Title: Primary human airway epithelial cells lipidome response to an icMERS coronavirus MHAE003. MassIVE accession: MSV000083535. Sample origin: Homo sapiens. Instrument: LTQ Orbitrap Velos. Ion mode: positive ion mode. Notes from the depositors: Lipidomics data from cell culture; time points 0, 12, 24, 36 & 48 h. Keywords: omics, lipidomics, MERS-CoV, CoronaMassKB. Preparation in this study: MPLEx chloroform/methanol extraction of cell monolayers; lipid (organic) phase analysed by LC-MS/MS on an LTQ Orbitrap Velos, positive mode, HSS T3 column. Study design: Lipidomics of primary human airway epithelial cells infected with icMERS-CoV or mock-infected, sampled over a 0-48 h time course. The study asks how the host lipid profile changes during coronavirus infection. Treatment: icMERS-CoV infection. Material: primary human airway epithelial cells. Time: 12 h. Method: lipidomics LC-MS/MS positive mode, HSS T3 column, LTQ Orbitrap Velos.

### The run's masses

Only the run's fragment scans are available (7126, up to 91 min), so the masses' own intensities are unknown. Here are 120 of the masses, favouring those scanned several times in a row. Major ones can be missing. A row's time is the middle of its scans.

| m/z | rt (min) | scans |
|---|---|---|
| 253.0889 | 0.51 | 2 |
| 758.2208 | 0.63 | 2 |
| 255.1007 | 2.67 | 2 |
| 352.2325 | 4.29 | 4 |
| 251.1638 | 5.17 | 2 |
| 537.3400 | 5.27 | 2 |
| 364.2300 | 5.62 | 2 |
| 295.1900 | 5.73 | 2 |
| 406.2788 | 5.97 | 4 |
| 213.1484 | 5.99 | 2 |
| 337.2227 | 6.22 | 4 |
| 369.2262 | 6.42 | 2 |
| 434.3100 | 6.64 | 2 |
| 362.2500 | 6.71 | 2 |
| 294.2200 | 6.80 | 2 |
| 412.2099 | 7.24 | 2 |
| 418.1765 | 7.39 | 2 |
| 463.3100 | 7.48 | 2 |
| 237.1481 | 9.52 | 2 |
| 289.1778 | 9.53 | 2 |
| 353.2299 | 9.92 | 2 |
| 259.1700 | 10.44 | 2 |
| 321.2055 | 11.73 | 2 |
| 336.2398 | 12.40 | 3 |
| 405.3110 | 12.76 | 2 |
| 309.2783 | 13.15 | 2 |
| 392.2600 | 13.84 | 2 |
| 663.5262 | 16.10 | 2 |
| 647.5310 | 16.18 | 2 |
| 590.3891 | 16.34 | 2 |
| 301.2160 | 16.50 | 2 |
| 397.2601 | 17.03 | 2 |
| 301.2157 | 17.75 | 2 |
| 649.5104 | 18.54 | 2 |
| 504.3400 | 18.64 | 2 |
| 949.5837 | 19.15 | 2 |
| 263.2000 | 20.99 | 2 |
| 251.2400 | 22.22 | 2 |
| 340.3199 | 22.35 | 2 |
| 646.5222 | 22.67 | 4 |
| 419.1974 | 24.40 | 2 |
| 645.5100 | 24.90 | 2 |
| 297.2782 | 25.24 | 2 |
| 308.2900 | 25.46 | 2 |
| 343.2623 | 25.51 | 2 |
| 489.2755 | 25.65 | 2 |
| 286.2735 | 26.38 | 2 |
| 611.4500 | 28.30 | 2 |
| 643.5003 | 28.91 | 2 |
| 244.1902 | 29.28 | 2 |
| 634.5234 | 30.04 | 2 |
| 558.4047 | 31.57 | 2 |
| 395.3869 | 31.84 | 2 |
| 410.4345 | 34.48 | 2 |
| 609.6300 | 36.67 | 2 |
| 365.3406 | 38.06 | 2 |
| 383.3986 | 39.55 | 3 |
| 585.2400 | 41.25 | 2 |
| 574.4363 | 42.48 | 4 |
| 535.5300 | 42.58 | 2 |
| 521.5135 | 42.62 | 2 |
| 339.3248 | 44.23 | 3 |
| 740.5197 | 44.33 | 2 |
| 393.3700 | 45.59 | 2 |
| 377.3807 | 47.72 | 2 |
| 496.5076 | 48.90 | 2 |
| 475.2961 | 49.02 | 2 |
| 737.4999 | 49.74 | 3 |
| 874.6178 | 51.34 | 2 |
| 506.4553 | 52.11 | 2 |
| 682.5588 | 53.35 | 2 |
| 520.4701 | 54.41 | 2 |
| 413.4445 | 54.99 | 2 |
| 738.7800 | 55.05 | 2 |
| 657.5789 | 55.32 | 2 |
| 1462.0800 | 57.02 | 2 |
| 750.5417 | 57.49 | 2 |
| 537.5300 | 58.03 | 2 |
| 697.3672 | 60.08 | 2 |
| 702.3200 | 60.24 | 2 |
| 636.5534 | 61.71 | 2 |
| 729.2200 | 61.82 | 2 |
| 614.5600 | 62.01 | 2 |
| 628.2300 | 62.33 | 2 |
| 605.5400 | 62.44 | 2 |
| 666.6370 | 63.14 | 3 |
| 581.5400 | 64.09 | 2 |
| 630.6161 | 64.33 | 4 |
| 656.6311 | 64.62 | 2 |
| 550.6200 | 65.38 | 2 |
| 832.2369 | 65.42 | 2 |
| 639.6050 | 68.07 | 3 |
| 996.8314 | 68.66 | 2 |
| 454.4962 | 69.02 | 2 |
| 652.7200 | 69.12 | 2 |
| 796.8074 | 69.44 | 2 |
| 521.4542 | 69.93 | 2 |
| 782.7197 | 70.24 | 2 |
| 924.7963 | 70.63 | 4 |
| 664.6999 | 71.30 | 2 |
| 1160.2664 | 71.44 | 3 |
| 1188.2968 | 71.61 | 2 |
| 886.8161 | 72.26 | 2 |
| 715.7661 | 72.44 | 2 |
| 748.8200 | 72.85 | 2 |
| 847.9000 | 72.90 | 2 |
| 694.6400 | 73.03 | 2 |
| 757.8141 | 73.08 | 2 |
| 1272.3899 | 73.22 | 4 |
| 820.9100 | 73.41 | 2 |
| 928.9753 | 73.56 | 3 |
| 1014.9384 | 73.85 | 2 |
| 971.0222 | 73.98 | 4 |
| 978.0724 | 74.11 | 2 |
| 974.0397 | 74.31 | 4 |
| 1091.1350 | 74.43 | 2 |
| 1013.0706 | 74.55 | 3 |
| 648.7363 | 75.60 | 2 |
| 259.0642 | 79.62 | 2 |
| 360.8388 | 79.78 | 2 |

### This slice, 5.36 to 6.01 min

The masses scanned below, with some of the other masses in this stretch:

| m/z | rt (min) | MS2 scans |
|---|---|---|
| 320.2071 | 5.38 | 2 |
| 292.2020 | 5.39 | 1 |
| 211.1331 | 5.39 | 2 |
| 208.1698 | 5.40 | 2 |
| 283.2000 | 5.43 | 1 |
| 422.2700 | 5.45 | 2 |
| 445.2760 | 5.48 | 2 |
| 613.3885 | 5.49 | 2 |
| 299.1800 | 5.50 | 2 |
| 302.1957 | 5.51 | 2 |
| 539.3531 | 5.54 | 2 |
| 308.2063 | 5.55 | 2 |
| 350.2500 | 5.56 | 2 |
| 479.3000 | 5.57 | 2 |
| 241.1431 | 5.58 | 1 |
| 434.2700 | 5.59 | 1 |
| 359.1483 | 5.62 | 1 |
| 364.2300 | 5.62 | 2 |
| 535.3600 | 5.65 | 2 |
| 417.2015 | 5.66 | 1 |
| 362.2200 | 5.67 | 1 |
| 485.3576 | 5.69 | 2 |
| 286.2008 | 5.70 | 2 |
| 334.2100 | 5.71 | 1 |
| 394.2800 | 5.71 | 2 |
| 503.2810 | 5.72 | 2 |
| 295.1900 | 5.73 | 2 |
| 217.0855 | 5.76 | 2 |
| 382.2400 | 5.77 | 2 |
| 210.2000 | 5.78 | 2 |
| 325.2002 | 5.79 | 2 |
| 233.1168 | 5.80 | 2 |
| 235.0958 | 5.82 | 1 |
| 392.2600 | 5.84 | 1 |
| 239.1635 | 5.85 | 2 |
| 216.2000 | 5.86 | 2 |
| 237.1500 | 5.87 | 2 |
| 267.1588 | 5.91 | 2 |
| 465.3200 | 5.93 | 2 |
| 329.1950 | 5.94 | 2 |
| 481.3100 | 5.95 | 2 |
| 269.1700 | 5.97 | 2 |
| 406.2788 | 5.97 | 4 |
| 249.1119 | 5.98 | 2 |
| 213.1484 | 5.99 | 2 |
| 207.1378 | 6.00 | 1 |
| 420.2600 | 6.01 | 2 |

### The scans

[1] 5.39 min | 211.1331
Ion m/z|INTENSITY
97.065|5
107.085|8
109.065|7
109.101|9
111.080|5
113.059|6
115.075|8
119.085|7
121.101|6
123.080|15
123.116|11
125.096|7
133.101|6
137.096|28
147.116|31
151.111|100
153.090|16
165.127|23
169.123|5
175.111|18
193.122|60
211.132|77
Fragment formulas: 193.122 C12H17O2+, 175.111 C12H15O+, 165.127 C11H17O+, 151.111 C10H15O+, 147.116 C11H15+, 137.096 C9H13O+. C12H19O3+; most likely C12H18O3 as [M+H]+. No structure assigned.

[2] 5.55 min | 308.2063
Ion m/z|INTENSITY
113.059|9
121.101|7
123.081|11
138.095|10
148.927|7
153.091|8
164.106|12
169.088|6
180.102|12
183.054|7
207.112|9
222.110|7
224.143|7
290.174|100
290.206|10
Formula: undetermined. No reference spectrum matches.

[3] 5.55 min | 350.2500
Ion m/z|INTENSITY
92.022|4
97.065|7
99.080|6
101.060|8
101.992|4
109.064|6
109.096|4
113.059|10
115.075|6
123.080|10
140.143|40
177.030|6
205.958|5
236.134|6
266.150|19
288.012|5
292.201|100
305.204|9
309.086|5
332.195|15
Small ions: 140.143 C9H18N+, 101.060 C5H9O2+, 97.065 C6H9O+. Formula: undetermined. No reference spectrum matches.

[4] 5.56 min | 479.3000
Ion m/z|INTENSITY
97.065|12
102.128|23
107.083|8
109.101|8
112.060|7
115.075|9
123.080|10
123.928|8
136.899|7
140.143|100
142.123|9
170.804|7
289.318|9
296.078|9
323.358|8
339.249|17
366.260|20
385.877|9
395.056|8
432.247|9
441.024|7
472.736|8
Small ions: 142.123 C8H16NO+, 140.143 C9H18N+, 109.101 C8H13+, 102.128 C6H16N+, 97.065 C6H9O+. Formula: undetermined. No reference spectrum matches.

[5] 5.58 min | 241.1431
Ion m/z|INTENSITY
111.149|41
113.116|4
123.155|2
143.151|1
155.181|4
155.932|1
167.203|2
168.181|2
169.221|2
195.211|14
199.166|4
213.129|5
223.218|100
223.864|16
Best ion formula, uncertain: C13H21O4+. This scan alone may not settle the call. Some main peaks are unassigned, so the spectrum may be mixed.

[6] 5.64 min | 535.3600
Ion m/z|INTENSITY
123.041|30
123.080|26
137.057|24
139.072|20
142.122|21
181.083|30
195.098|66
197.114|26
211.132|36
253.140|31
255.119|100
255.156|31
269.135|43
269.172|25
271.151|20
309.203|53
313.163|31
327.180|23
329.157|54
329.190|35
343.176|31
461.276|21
Formula: undetermined. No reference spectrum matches.

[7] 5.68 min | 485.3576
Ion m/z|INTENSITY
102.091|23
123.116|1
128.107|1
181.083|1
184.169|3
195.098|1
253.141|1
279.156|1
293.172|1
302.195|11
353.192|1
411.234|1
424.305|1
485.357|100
Assigned product ions: 302.195 C15H28NO5+, 102.091 C5H12NO+. C26H49N2O6+; most likely C26H48N2O6 as [M+H]+. No structure assigned.
Structure candidates for C26H48N2O6 [M+H]+, most likely first:
  CC1(C)CC(OC(=O)CCC(=O)OC2CC(C)(C)N(CCO)C(C)(C)C2)CC(C)(C)N1CCO 49%
  CCON1C(C)(C)CC(OC(=O)CCC(=O)OC2CC(C)(C)N(OCC)C(C)(C)C2)CC1(C)C 8%
  other 43%

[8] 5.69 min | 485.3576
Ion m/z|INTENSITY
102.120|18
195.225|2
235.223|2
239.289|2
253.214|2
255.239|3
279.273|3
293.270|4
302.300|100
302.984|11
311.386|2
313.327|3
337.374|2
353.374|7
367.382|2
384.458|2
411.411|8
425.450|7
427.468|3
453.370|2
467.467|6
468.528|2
The ion is C26H49N2O6+. This scan alone may not settle the call.

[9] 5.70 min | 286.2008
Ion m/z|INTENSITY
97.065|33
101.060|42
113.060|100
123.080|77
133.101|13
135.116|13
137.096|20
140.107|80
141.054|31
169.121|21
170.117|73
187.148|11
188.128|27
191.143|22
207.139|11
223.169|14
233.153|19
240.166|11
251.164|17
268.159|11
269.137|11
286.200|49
Mass differences fit H2O + NH3 to 251.164. Best ion formula, uncertain: C15H28NO4+. This scan alone may not settle the call.

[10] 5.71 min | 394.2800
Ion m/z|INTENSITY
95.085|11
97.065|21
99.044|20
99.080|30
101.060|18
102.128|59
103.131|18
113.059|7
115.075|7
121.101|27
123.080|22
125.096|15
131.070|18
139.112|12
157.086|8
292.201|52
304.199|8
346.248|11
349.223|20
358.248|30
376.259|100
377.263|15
Mass differences fit C2H7N to 349.223. Small ions: 121.101 C9H13+, 102.128 C6H16N+, 95.085 C7H11+. Formula: undetermined. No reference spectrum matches.

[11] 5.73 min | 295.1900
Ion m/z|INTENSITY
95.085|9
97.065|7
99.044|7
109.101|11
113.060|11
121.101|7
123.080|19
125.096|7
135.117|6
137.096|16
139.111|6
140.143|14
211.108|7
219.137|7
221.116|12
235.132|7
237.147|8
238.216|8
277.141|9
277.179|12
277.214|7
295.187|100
Mass differences fit H2O to 277.179. Small ions: 140.143 C9H18N+, 135.117 C10H15+, 121.101 C9H13+, 109.101 C8H13+, 95.085 C7H11+. Formula: undetermined. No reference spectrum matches.

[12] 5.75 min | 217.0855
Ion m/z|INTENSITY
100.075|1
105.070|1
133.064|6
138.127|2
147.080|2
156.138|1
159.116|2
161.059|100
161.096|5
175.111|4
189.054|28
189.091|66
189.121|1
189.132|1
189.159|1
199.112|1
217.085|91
Fragment formulas: 189.091 C12H13O2+, 189.054 C11H9O3+, 161.059 C10H9O2+. The ion is C13H13O3+.

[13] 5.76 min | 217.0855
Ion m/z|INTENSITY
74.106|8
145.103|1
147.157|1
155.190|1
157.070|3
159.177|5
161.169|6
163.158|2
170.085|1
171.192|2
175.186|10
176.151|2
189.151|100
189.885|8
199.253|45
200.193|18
The ion is C13H13O3+. This scan alone may not settle the call. Some main peaks are unassigned, so the spectrum may be mixed.

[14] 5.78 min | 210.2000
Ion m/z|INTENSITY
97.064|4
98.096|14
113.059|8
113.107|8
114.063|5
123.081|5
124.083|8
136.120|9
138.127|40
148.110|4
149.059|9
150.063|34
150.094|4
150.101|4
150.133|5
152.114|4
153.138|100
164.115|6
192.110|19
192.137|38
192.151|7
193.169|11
Formula: undetermined. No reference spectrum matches.

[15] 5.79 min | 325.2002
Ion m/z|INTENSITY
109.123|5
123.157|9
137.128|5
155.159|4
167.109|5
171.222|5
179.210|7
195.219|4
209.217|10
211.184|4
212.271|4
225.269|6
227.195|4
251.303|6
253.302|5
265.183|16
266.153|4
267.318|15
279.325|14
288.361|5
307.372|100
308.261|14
The ion is C18H29O5+. This scan alone may not settle the call. Some main peaks are unassigned, so the spectrum may be mixed.

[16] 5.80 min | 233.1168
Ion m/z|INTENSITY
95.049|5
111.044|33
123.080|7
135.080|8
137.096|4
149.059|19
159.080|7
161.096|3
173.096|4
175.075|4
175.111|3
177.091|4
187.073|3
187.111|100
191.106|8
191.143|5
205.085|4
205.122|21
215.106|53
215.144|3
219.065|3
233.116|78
Peaks explained: 215.106 C14H15O2+, 205.122 C13H17O2+, 191.106 C12H15O2+, 187.111 C13H15O+, 149.059 C9H9O2+, 111.044 C6H7O2+. C14H17O3+; most likely C14H16O3 as [M+H]+. No structure assigned.

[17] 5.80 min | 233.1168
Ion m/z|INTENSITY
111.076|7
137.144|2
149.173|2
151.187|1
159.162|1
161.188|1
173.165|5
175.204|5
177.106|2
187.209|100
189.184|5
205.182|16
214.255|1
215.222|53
The ion is C14H17O3+. This scan alone may not settle the call. Some main peaks are unassigned, so the spectrum may be mixed.

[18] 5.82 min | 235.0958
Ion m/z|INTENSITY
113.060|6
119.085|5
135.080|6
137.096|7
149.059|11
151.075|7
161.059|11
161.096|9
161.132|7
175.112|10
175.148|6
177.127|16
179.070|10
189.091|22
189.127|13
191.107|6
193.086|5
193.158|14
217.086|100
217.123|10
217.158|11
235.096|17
Assigned product ions: 217.086 C13H13O3+, 189.091 C12H13O2+, 161.059 C10H9O2+, 149.059 C9H9O2+. C13H15O4+; most likely C13H14O4 as [M+H]+. No structure assigned.

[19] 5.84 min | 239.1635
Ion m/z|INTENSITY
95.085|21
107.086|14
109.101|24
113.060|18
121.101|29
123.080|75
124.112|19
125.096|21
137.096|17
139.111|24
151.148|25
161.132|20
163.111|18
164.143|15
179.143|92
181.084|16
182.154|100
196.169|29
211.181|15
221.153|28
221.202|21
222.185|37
Mass differences fit H2O to 221.153, C2H4O2 to 179.143. Fragments: 221.153 C14H21O2+, 179.143 C12H19O+, 123.080 C8H11O+, 121.101 C9H13+. C14H23O3+; most likely C14H22O3 as [M+H]+. No structure assigned.

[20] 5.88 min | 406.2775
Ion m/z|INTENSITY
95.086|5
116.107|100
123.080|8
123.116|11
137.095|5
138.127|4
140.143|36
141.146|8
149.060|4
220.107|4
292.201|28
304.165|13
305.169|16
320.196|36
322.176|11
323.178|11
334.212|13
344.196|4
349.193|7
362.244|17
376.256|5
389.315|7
Small ions: 140.143 C9H18N+, 123.116 C9H15+. Candidate ion formulas, none certain: C20H40NO7+, score 0.27. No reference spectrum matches.

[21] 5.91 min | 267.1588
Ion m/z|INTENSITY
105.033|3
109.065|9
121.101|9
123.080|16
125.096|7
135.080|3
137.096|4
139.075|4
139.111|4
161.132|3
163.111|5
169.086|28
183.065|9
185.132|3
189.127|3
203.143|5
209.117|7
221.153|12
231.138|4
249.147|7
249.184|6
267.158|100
Fragment formulas: 221.153 C14H21O2+, 183.065 C9H11O4+, 169.086 C9H13O3+, 123.080 C8H11O+, 121.101 C9H13+, 109.065 C7H9O+. The ion is C15H23O4+.

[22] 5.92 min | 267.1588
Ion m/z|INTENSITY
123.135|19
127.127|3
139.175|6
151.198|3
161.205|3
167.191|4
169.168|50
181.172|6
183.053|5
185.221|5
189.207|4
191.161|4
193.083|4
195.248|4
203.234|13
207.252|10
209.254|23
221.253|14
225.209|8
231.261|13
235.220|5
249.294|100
The ion is C15H23O4+. This scan alone may not settle the call. Some main peaks are unassigned, so the spectrum may be mixed.

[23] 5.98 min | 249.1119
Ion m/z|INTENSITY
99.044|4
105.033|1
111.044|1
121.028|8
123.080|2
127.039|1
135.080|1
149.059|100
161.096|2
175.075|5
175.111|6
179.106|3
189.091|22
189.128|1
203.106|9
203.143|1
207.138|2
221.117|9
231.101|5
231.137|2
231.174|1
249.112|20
Assigned ions: 221.117 C13H17O3+, 203.106 C13H15O2+, 189.091 C12H13O2+, 175.111 C12H15O+, 149.059 C9H9O2+, 121.028 C7H5O2+. The ion is C14H17O4+.

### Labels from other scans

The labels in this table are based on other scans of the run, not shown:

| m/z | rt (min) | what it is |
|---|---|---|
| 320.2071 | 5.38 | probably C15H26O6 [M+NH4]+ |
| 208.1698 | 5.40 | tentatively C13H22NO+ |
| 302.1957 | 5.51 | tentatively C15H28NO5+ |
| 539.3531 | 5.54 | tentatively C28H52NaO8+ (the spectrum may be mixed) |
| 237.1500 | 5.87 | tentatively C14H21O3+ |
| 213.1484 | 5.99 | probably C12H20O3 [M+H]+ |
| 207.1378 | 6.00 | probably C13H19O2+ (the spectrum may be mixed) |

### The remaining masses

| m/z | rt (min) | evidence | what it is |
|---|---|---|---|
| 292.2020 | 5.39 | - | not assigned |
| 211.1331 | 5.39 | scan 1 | probably C12H18O3 [M+H]+ |
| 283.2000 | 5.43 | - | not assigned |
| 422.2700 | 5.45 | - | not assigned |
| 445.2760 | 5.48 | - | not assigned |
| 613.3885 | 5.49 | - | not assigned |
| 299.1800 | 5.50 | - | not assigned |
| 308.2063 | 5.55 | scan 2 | not assigned |
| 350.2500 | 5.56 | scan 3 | not assigned |
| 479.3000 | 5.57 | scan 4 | not assigned |
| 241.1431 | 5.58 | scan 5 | tentatively C13H21O4+ (the spectrum may be mixed) |
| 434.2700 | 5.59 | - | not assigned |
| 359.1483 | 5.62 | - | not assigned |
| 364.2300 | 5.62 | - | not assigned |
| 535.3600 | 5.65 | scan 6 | not assigned |
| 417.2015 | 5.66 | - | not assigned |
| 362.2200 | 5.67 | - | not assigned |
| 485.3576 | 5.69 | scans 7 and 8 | probably C26H48N2O6 [M+H]+ |
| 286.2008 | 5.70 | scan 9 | tentatively C15H28NO4+ |
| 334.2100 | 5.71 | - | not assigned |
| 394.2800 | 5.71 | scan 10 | not assigned |
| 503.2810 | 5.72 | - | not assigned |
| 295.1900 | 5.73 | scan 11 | not assigned |
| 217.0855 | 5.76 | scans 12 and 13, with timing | probably [M+H-H2O]+ of the molecule that gives 235.0958 (C13H14O4) |
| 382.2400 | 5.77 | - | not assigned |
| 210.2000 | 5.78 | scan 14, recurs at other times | not assigned (perhaps background, or a peak's tail) |
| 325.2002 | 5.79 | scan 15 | probably C18H29O5+ (the spectrum may be mixed) |
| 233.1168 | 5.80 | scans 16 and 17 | probably C14H16O3 [M+H]+ |
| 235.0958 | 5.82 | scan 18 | probably C13H14O4 [M+H]+ |
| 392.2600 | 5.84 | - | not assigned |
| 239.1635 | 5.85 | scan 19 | probably C14H22O3 [M+H]+ |
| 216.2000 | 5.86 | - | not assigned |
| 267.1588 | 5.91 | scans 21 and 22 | C15H23O4+ |
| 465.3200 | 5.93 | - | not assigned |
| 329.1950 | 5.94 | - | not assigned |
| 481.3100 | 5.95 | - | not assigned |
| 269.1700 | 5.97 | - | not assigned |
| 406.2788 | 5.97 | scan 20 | not assigned |
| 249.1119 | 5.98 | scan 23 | C14H17O4+ |
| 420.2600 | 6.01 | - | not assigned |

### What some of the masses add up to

- At 5.82 min, 2 masses probably come from one molecule, C13H14O4: 235.0958 [M+H]+ and 217.0855 [M+H-H2O]+.